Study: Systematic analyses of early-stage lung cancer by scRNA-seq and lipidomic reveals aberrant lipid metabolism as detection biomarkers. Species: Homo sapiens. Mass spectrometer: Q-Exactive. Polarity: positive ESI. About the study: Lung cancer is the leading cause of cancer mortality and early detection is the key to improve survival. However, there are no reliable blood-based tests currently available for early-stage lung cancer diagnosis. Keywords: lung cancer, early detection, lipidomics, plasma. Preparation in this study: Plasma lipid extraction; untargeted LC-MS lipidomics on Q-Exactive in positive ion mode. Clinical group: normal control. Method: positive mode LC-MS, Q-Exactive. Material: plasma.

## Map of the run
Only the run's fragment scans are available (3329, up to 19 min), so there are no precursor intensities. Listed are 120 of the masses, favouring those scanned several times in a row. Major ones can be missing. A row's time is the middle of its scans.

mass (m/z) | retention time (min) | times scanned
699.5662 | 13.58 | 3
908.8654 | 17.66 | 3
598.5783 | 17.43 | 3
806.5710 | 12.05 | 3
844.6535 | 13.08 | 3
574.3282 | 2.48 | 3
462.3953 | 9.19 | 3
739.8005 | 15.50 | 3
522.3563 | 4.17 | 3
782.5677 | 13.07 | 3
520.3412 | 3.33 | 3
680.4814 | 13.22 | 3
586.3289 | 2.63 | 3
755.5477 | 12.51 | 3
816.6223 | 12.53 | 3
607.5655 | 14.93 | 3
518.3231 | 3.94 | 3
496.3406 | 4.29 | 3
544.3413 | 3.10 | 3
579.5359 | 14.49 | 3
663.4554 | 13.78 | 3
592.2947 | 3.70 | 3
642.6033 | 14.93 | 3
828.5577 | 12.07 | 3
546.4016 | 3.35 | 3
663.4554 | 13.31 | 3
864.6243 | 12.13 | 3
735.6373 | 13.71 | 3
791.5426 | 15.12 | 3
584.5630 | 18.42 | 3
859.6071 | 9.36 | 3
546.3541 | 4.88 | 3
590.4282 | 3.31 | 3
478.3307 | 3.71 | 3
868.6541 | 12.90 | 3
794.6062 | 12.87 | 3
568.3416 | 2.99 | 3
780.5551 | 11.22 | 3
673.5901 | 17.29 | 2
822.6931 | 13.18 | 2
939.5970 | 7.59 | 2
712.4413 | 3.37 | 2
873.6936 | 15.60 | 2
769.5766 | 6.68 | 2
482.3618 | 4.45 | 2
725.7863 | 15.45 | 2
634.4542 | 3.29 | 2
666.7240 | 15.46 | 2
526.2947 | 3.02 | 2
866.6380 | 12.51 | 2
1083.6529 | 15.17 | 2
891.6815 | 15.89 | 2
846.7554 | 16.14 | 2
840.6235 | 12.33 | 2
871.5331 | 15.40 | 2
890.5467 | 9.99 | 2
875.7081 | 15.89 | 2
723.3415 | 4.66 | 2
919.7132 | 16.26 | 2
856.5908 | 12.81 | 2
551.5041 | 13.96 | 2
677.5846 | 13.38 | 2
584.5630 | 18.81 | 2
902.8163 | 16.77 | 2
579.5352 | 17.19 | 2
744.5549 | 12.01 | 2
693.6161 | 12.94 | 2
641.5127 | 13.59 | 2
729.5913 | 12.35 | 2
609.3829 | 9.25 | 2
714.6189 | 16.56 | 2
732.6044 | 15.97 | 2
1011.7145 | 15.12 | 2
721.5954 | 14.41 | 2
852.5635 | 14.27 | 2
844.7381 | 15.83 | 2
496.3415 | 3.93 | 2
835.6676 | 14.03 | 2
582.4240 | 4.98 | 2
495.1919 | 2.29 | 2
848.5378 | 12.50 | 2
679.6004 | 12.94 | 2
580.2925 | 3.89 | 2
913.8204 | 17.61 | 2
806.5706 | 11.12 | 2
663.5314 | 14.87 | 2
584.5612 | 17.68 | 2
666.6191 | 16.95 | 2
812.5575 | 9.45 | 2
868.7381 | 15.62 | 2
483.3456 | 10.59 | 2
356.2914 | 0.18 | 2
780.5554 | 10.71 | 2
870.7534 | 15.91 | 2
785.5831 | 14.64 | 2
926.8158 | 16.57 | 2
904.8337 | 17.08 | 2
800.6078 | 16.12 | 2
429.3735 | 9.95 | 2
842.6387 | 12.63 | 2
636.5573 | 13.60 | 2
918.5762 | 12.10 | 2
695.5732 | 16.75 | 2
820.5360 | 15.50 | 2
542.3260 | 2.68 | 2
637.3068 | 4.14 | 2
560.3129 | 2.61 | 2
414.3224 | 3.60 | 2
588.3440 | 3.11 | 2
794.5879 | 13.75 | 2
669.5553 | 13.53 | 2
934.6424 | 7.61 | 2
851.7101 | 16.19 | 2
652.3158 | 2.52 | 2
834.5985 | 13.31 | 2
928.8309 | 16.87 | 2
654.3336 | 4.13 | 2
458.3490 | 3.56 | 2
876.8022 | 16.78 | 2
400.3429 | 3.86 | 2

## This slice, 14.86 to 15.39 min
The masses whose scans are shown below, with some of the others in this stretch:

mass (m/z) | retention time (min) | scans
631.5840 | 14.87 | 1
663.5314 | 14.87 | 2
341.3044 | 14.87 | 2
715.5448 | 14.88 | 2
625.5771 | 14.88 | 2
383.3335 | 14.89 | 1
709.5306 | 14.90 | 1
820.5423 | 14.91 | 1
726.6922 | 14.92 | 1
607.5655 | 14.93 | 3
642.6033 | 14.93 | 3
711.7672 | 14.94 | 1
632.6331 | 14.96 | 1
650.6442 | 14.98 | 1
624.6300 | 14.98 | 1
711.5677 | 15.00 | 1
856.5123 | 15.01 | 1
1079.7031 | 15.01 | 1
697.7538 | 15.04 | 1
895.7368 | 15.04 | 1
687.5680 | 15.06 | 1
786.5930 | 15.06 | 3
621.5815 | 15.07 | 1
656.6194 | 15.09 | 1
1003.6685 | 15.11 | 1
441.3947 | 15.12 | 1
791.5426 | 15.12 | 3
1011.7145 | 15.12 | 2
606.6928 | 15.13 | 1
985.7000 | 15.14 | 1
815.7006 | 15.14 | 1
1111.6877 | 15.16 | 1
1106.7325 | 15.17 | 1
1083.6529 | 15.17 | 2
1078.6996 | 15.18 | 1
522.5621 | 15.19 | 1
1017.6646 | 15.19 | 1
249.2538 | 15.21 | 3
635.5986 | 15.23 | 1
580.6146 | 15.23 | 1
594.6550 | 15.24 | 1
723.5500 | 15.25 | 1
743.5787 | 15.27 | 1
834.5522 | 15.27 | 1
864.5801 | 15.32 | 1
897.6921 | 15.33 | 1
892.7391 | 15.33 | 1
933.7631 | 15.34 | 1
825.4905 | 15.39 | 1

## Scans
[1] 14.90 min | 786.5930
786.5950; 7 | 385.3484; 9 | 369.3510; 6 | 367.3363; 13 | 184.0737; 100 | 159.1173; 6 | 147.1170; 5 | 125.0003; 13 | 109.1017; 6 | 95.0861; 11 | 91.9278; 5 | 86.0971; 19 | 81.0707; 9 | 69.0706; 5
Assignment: Small ions: 159.1173 C12H15+, 147.1170 C11H15+, 109.1017 C8H13+, 95.0861 C7H11+, 86.0971 C5H12N+, 81.0707 C6H9+, 69.0706 C5H9+. No confident formula. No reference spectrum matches.

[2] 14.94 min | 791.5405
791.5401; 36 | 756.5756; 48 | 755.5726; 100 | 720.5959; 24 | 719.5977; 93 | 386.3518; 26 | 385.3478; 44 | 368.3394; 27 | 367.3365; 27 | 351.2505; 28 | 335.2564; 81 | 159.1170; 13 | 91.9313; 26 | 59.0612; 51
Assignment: Small ions: 59.0612 C2H7N2+. No confident formula. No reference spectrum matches.

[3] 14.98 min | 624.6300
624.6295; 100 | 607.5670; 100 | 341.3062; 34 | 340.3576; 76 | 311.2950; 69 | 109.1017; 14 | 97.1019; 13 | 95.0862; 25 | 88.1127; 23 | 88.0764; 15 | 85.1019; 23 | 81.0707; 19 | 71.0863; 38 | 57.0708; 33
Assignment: Ion formula probably C40H82NO3+. Class: Fatty Acyls.
Assigned peaks: m/z 57.0708 C4H9+; m/z 71.0863 C5H11+; m/z 81.0707 C6H9+; m/z 85.1019 C6H13+; m/z 88.0764 C4H10NO+; m/z 88.1127 C5H14N+; m/z 95.0862 C7H11+; m/z 97.1019 C7H13+; m/z 109.1017 C8H13+; m/z 311.2950 C20H39O2+; m/z 340.3576 C22H46NO+; m/z 341.3062 C21H41O3+; m/z 624.6295 C40H82NO3+ (precursor)

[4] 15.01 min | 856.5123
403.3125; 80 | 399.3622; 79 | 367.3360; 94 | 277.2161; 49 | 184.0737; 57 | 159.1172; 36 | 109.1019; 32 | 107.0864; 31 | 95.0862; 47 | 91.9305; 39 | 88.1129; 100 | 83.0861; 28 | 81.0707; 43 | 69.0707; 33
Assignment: Small ions: 159.1172 C12H15+, 109.1019 C8H13+, 107.0864 C8H11+, 95.0862 C7H11+, 88.1129 C5H14N+, 83.0861 C6H11+, 81.0707 C6H9+, 69.0707 C5H9+. No confident formula. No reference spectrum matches.

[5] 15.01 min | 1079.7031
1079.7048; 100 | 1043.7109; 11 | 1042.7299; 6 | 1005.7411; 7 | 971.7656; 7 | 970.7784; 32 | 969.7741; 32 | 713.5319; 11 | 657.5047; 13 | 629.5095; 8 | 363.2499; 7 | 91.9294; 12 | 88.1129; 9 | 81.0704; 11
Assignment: Small ions: 88.1129 C5H14N+, 81.0704 C6H9+. No confident formula. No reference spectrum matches.

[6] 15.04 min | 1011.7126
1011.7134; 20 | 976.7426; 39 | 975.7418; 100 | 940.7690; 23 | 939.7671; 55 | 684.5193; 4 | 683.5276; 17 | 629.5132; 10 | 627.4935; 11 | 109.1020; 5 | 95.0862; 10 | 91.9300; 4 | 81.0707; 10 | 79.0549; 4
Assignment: Neutral losses: HCl to 975.7418. Small ions: 95.0862 C7H11+, 81.0707 C6H9+. No confident formula. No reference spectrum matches.

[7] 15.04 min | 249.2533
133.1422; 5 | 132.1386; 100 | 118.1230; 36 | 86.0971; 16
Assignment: Small ions: 132.1386 C7H18NO+, 118.1230 C6H16NO+. No confident formula. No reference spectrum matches.

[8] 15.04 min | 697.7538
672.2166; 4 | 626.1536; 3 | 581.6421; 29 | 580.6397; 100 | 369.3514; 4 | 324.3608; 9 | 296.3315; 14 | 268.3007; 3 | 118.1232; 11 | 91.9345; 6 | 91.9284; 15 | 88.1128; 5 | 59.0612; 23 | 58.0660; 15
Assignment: Small ions: 118.1232 C6H16NO+, 59.0612 C2H7N2+, 58.0660 C3H8N+. No confident formula. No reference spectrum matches.

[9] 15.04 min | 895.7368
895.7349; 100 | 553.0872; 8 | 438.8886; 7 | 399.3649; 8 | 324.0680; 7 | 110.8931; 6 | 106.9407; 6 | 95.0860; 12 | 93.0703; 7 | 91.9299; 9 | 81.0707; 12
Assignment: A weak lead: HexCer 46:4;O3, C52H95NO9, [M+NH4]+.

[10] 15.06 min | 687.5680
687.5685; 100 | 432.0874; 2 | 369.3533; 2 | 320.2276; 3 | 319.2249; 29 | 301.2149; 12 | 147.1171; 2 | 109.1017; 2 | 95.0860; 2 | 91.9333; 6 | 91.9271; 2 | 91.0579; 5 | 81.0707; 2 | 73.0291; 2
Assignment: Likely the lipid CE 18:2;O (C45H76O3, [M+Na]+).
Assigned peaks: m/z 73.0291 C3H5O2+; m/z 81.0707 C6H9+; m/z 95.0860 C7H11+; m/z 109.1017 C8H13+; m/z 147.1171 C11H15+; m/z 301.2149 C18H30NaO2+; m/z 319.2249 C18H32NaO3+; m/z 687.5685 C45H76NaO3+ (precursor)

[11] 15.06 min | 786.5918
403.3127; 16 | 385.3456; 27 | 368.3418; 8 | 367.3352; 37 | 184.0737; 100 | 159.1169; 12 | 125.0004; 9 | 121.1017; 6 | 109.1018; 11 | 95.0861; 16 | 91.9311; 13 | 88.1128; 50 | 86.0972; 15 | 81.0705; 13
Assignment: Small ions: 121.1017 C9H13+, 109.1018 C8H13+, 95.0861 C7H11+, 88.1128 C5H14N+, 86.0972 C5H12N+, 81.0705 C6H9+. No confident formula. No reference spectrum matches.

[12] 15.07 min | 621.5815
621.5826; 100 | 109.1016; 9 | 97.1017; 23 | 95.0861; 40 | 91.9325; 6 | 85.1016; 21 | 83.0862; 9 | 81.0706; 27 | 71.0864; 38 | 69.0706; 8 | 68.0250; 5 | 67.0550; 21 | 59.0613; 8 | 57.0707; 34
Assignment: Ion formula probably C40H77O4+.
Assigned peaks: m/z 57.0707 C4H9+; m/z 67.0550 C5H7+; m/z 69.0706 C5H9+; m/z 71.0864 C5H11+; m/z 81.0706 C6H9+; m/z 83.0862 C6H11+; m/z 85.1016 C6H13+; m/z 95.0861 C7H11+; m/z 97.1017 C7H13+; m/z 109.1016 C8H13+; m/z 621.5826 C40H77O4+ (precursor)

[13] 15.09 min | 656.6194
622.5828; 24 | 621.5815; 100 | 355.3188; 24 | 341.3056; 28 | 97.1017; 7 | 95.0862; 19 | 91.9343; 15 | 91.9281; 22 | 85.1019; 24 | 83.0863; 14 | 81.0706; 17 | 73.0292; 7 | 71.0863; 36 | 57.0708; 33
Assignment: Composition C40H82NO5+; not identified further. Class: Glycerolipids.
Assigned peaks: m/z 57.0708 C4H9+; m/z 71.0863 C5H11+; m/z 73.0292 C3H5O2+; m/z 81.0706 C6H9+; m/z 83.0863 C6H11+; m/z 85.1019 C6H13+; m/z 95.0862 C7H11+; m/z 97.1017 C7H13+; m/z 341.3056 C21H41O3+; m/z 621.5815 C40H77O4+ (H2O + NH3 lost)

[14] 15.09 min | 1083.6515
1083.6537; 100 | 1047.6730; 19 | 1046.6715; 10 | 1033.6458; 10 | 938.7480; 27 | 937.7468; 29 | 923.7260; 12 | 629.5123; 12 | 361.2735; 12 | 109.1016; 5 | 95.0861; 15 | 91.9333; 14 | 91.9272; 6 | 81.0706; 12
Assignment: Neutral losses: HCl to 1047.6730. Small ions: 109.1016 C8H13+, 95.0861 C7H11+, 81.0706 C6H9+. No confident formula. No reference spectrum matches.

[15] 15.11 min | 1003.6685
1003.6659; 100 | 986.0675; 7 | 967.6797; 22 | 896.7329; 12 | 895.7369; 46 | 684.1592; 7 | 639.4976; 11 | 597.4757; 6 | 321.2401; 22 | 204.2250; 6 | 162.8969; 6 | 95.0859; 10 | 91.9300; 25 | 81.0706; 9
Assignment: Small ions: 95.0859 C7H11+, 81.0706 C6H9+. No confident formula. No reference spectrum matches.

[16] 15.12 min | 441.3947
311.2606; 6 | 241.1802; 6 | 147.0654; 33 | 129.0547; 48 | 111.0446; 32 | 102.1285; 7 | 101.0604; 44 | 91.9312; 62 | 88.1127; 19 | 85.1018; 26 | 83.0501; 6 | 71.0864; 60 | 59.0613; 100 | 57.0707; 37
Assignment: C27H53O4+; most likely C27H52O4 as [M+H]+. No structure assigned. Class: Fatty Acyls.
Possible structures for C27H52O4 [M+H]+ (probability): CCCCCCCCCCCCCOC(=O)CCCCC(=O)OCCCCCCCC (in silico) (0.14); something else (0.86)
Assigned peaks: m/z 57.0707 C4H9+; m/z 71.0864 C5H11+; m/z 83.0501 C5H7O+; m/z 85.1018 C6H13+; m/z 101.0604 C5H9O2+; m/z 111.0446 C6H7O2+; m/z 129.0547 C6H9O3+; m/z 147.0654 C6H11O4+; m/z 241.1802 C14H25O3+; m/z 311.2606 C19H35O3+

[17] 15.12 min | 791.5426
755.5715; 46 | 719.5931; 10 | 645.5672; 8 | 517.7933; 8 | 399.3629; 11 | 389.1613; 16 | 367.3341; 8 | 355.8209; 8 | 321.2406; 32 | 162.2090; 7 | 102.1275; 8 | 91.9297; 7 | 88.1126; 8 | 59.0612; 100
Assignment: Neutral losses: HCl to 755.5715. Small ions: 102.1275 C6H16N+, 88.1126 C5H14N+, 59.0612 C2H7N2+. No confident formula. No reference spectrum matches.

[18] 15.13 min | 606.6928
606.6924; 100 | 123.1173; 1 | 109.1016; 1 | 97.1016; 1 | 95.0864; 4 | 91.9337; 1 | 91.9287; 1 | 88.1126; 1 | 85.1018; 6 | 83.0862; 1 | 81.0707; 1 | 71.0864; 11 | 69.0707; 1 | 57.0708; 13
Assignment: Composition C42H88N+; not identified further.
Assigned peaks: m/z 57.0708 C4H9+; m/z 69.0707 C5H9+; m/z 71.0864 C5H11+; m/z 83.0862 C6H11+; m/z 85.1018 C6H13+; m/z 88.1126 C5H14N+; m/z 97.1016 C7H13+; m/z 606.6924 C42H88N+ (precursor)

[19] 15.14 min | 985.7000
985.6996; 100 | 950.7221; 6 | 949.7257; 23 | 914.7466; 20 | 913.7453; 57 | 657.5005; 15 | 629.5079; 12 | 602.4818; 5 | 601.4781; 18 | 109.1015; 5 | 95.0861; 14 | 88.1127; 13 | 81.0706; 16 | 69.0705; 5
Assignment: Neutral losses: HCl to 949.7257. Small ions: 109.1015 C8H13+, 95.0861 C7H11+, 88.1127 C5H14N+, 81.0706 C6H9+, 69.0705 C5H9+. No confident formula. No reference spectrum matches.

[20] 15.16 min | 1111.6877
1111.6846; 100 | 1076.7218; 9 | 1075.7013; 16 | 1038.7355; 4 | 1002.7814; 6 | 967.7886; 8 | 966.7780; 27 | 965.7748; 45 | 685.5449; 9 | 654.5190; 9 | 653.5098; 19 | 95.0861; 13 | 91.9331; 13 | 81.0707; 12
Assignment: Small ions: 95.0861 C7H11+, 81.0707 C6H9+. No confident formula. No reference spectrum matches.

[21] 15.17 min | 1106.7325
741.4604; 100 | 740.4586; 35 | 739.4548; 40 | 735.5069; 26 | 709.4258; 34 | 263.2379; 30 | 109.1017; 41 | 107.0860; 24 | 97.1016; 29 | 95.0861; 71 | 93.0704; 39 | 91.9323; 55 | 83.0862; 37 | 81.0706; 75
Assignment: Small ions: 109.1017 C8H13+, 107.0860 C8H11+, 97.1016 C7H13+, 95.0861 C7H11+, 93.0704 C7H9+, 83.0862 C6H11+, 81.0706 C6H9+. No confident formula. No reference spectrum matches.

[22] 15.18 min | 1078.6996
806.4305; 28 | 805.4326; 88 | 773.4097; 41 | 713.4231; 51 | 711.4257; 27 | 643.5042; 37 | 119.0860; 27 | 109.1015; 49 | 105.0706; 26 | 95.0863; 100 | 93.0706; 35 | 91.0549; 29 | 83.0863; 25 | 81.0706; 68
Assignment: Small ions: 119.0860 C9H11+, 109.1015 C8H13+, 105.0706 C8H9+, 95.0863 C7H11+, 93.0706 C7H9+, 91.0549 C7H7+, 83.0863 C6H11+, 81.0706 C6H9+. No confident formula. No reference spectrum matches.

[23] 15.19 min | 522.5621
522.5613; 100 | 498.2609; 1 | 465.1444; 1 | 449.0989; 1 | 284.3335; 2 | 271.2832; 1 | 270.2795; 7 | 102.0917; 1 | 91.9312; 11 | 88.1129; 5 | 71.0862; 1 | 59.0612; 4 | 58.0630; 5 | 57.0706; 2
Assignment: C35H72NO+; most likely C35H71NO as [M+H]+. No structure assigned.

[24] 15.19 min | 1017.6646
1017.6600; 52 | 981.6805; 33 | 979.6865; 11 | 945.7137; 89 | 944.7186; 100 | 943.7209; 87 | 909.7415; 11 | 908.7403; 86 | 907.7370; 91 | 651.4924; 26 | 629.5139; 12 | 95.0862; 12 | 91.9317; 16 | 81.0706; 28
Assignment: Small ions: 95.0862 C7H11+, 81.0706 C6H9+. No confident formula. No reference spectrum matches.

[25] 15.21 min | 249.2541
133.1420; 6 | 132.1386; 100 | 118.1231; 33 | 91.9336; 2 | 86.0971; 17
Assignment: Small ions: 132.1386 C7H18NO+, 118.1231 C6H16NO+. No confident formula. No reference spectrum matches.

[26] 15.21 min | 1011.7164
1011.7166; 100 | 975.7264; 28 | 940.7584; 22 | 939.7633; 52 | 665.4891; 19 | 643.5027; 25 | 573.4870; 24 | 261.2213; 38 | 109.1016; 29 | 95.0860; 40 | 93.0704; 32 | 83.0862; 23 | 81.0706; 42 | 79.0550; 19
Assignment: Small ions: 109.1016 C8H13+, 95.0860 C7H11+, 93.0704 C7H9+, 83.0862 C6H11+, 81.0706 C6H9+, 79.0550 C6H7+. No confident formula. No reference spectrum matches.

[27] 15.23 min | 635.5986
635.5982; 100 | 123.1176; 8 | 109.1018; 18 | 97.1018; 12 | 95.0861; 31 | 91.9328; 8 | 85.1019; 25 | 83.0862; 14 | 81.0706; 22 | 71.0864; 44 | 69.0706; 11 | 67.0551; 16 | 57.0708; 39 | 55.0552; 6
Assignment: Ion formula probably C41H79O4+.
Assigned peaks: m/z 55.0552 C4H7+; m/z 57.0708 C4H9+; m/z 67.0551 C5H7+; m/z 69.0706 C5H9+; m/z 71.0864 C5H11+; m/z 81.0706 C6H9+; m/z 83.0862 C6H11+; m/z 85.1019 C6H13+; m/z 95.0861 C7H11+; m/z 97.1018 C7H13+; m/z 109.1018 C8H13+; m/z 123.1176 C9H15+; m/z 635.5982 C41H79O4+ (precursor)

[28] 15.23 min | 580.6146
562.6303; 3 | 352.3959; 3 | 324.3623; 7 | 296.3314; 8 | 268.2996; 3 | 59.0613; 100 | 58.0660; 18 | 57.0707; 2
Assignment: Small ions: 59.0613 C2H7N2+, 58.0660 C3H8N+. Tentative formulas, best first: C37H78N3O+ 0.21. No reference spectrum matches.

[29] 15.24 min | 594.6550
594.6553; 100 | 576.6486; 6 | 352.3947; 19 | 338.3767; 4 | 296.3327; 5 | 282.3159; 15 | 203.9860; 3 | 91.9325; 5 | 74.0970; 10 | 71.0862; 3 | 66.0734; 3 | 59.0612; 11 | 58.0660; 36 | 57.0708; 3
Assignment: Composition C40H84NO+; not identified further.
Assigned peaks: m/z 57.0708 C4H9+; m/z 58.0660 C3H8N+; m/z 71.0862 C5H11+; m/z 74.0970 C4H12N+; m/z 282.3159 C19H40N+; m/z 296.3327 C20H42N+; m/z 352.3947 C24H50N+; m/z 576.6486 C40H82N+ (H2O lost); m/z 594.6553 C40H84NO+ (precursor)

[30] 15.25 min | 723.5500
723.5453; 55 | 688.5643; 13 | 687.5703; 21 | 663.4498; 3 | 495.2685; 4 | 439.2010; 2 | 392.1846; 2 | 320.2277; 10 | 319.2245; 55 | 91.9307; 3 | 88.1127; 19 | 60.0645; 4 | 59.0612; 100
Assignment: Small ions: 88.1127 C5H14N+, 59.0612 C2H7N2+. No confident formula. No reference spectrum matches.

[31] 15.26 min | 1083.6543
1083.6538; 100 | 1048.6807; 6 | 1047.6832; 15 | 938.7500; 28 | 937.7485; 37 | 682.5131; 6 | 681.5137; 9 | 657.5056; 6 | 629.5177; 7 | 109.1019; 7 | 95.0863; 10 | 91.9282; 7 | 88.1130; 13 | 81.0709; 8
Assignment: Neutral losses: HCl to 1047.6832. Small ions: 109.1019 C8H13+, 95.0863 C7H11+, 88.1130 C5H14N+, 81.0709 C6H9+. No confident formula. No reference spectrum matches.

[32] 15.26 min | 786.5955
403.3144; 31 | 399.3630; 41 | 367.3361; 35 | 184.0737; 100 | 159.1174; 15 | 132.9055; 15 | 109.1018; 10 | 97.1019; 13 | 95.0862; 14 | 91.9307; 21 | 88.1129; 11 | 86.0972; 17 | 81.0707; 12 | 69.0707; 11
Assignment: Ion formula probably C44H85NO8P+. A better scan would help confirm this.
Assigned peaks: m/z 69.0707 C5H9+; m/z 81.0707 C6H9+; m/z 86.0972 C5H12N+; m/z 88.1129 C5H14N+; m/z 95.0862 C7H11+; m/z 97.1019 C7H13+; m/z 109.1018 C8H13+; m/z 159.1174 C12H15+; m/z 184.0737 C5H15NO4P+; m/z 367.3361 C27H43+; m/z 399.3630 C28H47O+

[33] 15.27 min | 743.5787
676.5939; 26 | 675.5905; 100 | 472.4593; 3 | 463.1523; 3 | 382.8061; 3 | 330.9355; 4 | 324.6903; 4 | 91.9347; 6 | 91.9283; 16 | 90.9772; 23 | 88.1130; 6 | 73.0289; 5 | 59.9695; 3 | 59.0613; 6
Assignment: Small ions: 88.1130 C5H14N+, 59.0613 C2H7N2+. No confident formula. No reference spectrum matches.

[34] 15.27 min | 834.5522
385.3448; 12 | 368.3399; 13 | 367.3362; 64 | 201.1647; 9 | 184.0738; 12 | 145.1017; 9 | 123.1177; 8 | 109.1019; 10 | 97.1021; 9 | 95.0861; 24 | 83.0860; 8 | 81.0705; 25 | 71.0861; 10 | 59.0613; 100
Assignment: Small ions: 145.1017 C11H13+, 123.1177 C9H15+, 109.1019 C8H13+, 97.1021 C7H13+, 95.0861 C7H11+, 83.0860 C6H11+, 81.0705 C6H9+, 71.0861 C5H11+, 59.0613 C2H7N2+. No confident formula. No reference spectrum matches.

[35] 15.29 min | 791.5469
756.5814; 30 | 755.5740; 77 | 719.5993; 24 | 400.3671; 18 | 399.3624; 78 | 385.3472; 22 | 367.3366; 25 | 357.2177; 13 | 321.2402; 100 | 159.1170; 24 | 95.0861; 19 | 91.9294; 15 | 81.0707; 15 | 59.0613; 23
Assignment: Neutral losses: HCl to 755.5740. Small ions: 95.0861 C7H11+, 81.0707 C6H9+, 59.0613 C2H7N2+. No confident formula. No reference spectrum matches.

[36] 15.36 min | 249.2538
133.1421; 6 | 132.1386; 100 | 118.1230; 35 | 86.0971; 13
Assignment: Small ions: 132.1386 C7H18NO+, 118.1230 C6H16NO+. No confident formula. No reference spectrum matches.

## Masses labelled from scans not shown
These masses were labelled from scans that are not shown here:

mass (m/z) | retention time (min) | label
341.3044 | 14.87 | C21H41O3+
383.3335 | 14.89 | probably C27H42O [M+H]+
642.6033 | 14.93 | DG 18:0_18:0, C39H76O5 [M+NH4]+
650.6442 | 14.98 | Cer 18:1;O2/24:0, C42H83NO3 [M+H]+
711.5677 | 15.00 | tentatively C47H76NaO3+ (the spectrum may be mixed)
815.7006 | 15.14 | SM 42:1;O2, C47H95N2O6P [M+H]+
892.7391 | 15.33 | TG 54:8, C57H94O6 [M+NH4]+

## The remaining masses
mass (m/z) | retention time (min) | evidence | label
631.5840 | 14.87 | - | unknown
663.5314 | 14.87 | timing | probably [M+K]+ of the molecule that gives 642.6033 (DG 18:0_18:0)
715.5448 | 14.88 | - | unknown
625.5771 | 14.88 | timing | probably [M+H]+ of the molecule that gives 642.6033 (DG 18:0_18:0)
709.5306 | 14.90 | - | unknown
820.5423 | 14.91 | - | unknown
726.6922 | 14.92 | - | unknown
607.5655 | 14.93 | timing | probably [M+H-H2O]+ of the molecule that gives 642.6033 (DG 18:0_18:0)
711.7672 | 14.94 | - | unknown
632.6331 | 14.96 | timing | probably [M+H-H2O]+ of the molecule that gives 650.6442 (Cer 18:1;O2/24:0)
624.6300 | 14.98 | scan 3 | tentatively C40H82NO3+
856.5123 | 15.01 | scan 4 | unknown
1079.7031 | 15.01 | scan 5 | unknown
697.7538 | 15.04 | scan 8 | unknown
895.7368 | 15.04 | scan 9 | tentatively HexCer 46:4;O3, C52H95NO9 [M+NH4]+
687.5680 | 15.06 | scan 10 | likely CE 18:2;O, C45H76O3 [M+Na]+
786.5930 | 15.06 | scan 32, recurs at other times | tentatively C44H85NO8P+ (perhaps background, or a peak's tail)
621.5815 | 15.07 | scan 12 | tentatively C40H77O4+
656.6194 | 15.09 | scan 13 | C40H82NO5+
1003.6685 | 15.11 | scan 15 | unknown
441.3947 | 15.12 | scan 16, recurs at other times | probably C27H52O4 [M+H]+ (perhaps background, or a peak's tail)
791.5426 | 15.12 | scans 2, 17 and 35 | unknown
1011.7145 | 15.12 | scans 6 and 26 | unknown
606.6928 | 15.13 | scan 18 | C42H88N+
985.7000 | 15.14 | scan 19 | unknown
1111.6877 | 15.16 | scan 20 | unknown
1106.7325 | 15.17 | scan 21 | unknown
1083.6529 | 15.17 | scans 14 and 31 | unknown
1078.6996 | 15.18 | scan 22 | unknown
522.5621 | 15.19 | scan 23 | probably C35H71NO [M+H]+
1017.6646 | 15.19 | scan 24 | unknown
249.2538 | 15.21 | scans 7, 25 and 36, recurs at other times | unknown (perhaps background, or a peak's tail)
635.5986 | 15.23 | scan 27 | tentatively C41H79O4+
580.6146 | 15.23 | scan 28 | unknown
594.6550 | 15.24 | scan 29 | C40H84NO+
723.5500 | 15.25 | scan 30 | unknown
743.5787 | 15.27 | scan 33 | unknown
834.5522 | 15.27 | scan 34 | unknown
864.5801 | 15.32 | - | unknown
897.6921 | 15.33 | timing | probably [M+Na]+ of the molecule that gives 892.7391 (TG 54:8)
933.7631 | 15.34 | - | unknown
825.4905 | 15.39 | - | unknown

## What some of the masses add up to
- At 14.93 min, 4 masses probably come from one molecule, DG 18:0_18:0 (C39H76O5): 642.6033 [M+NH4]+, 625.5771 [M+H]+, 663.5314 [M+K]+ and 607.5655 [M+H-H2O]+.
- At 14.98 min, 2 masses probably come from one molecule, Cer 18:1;O2/24:0 (C42H83NO3): 650.6442 [M+H]+ and 632.6331 [M+H-H2O]+.
- At 15.33 min, 2 masses probably come from one molecule, TG 54:8 (C57H94O6): 892.7391 [M+NH4]+ and 897.6921 [M+Na]+.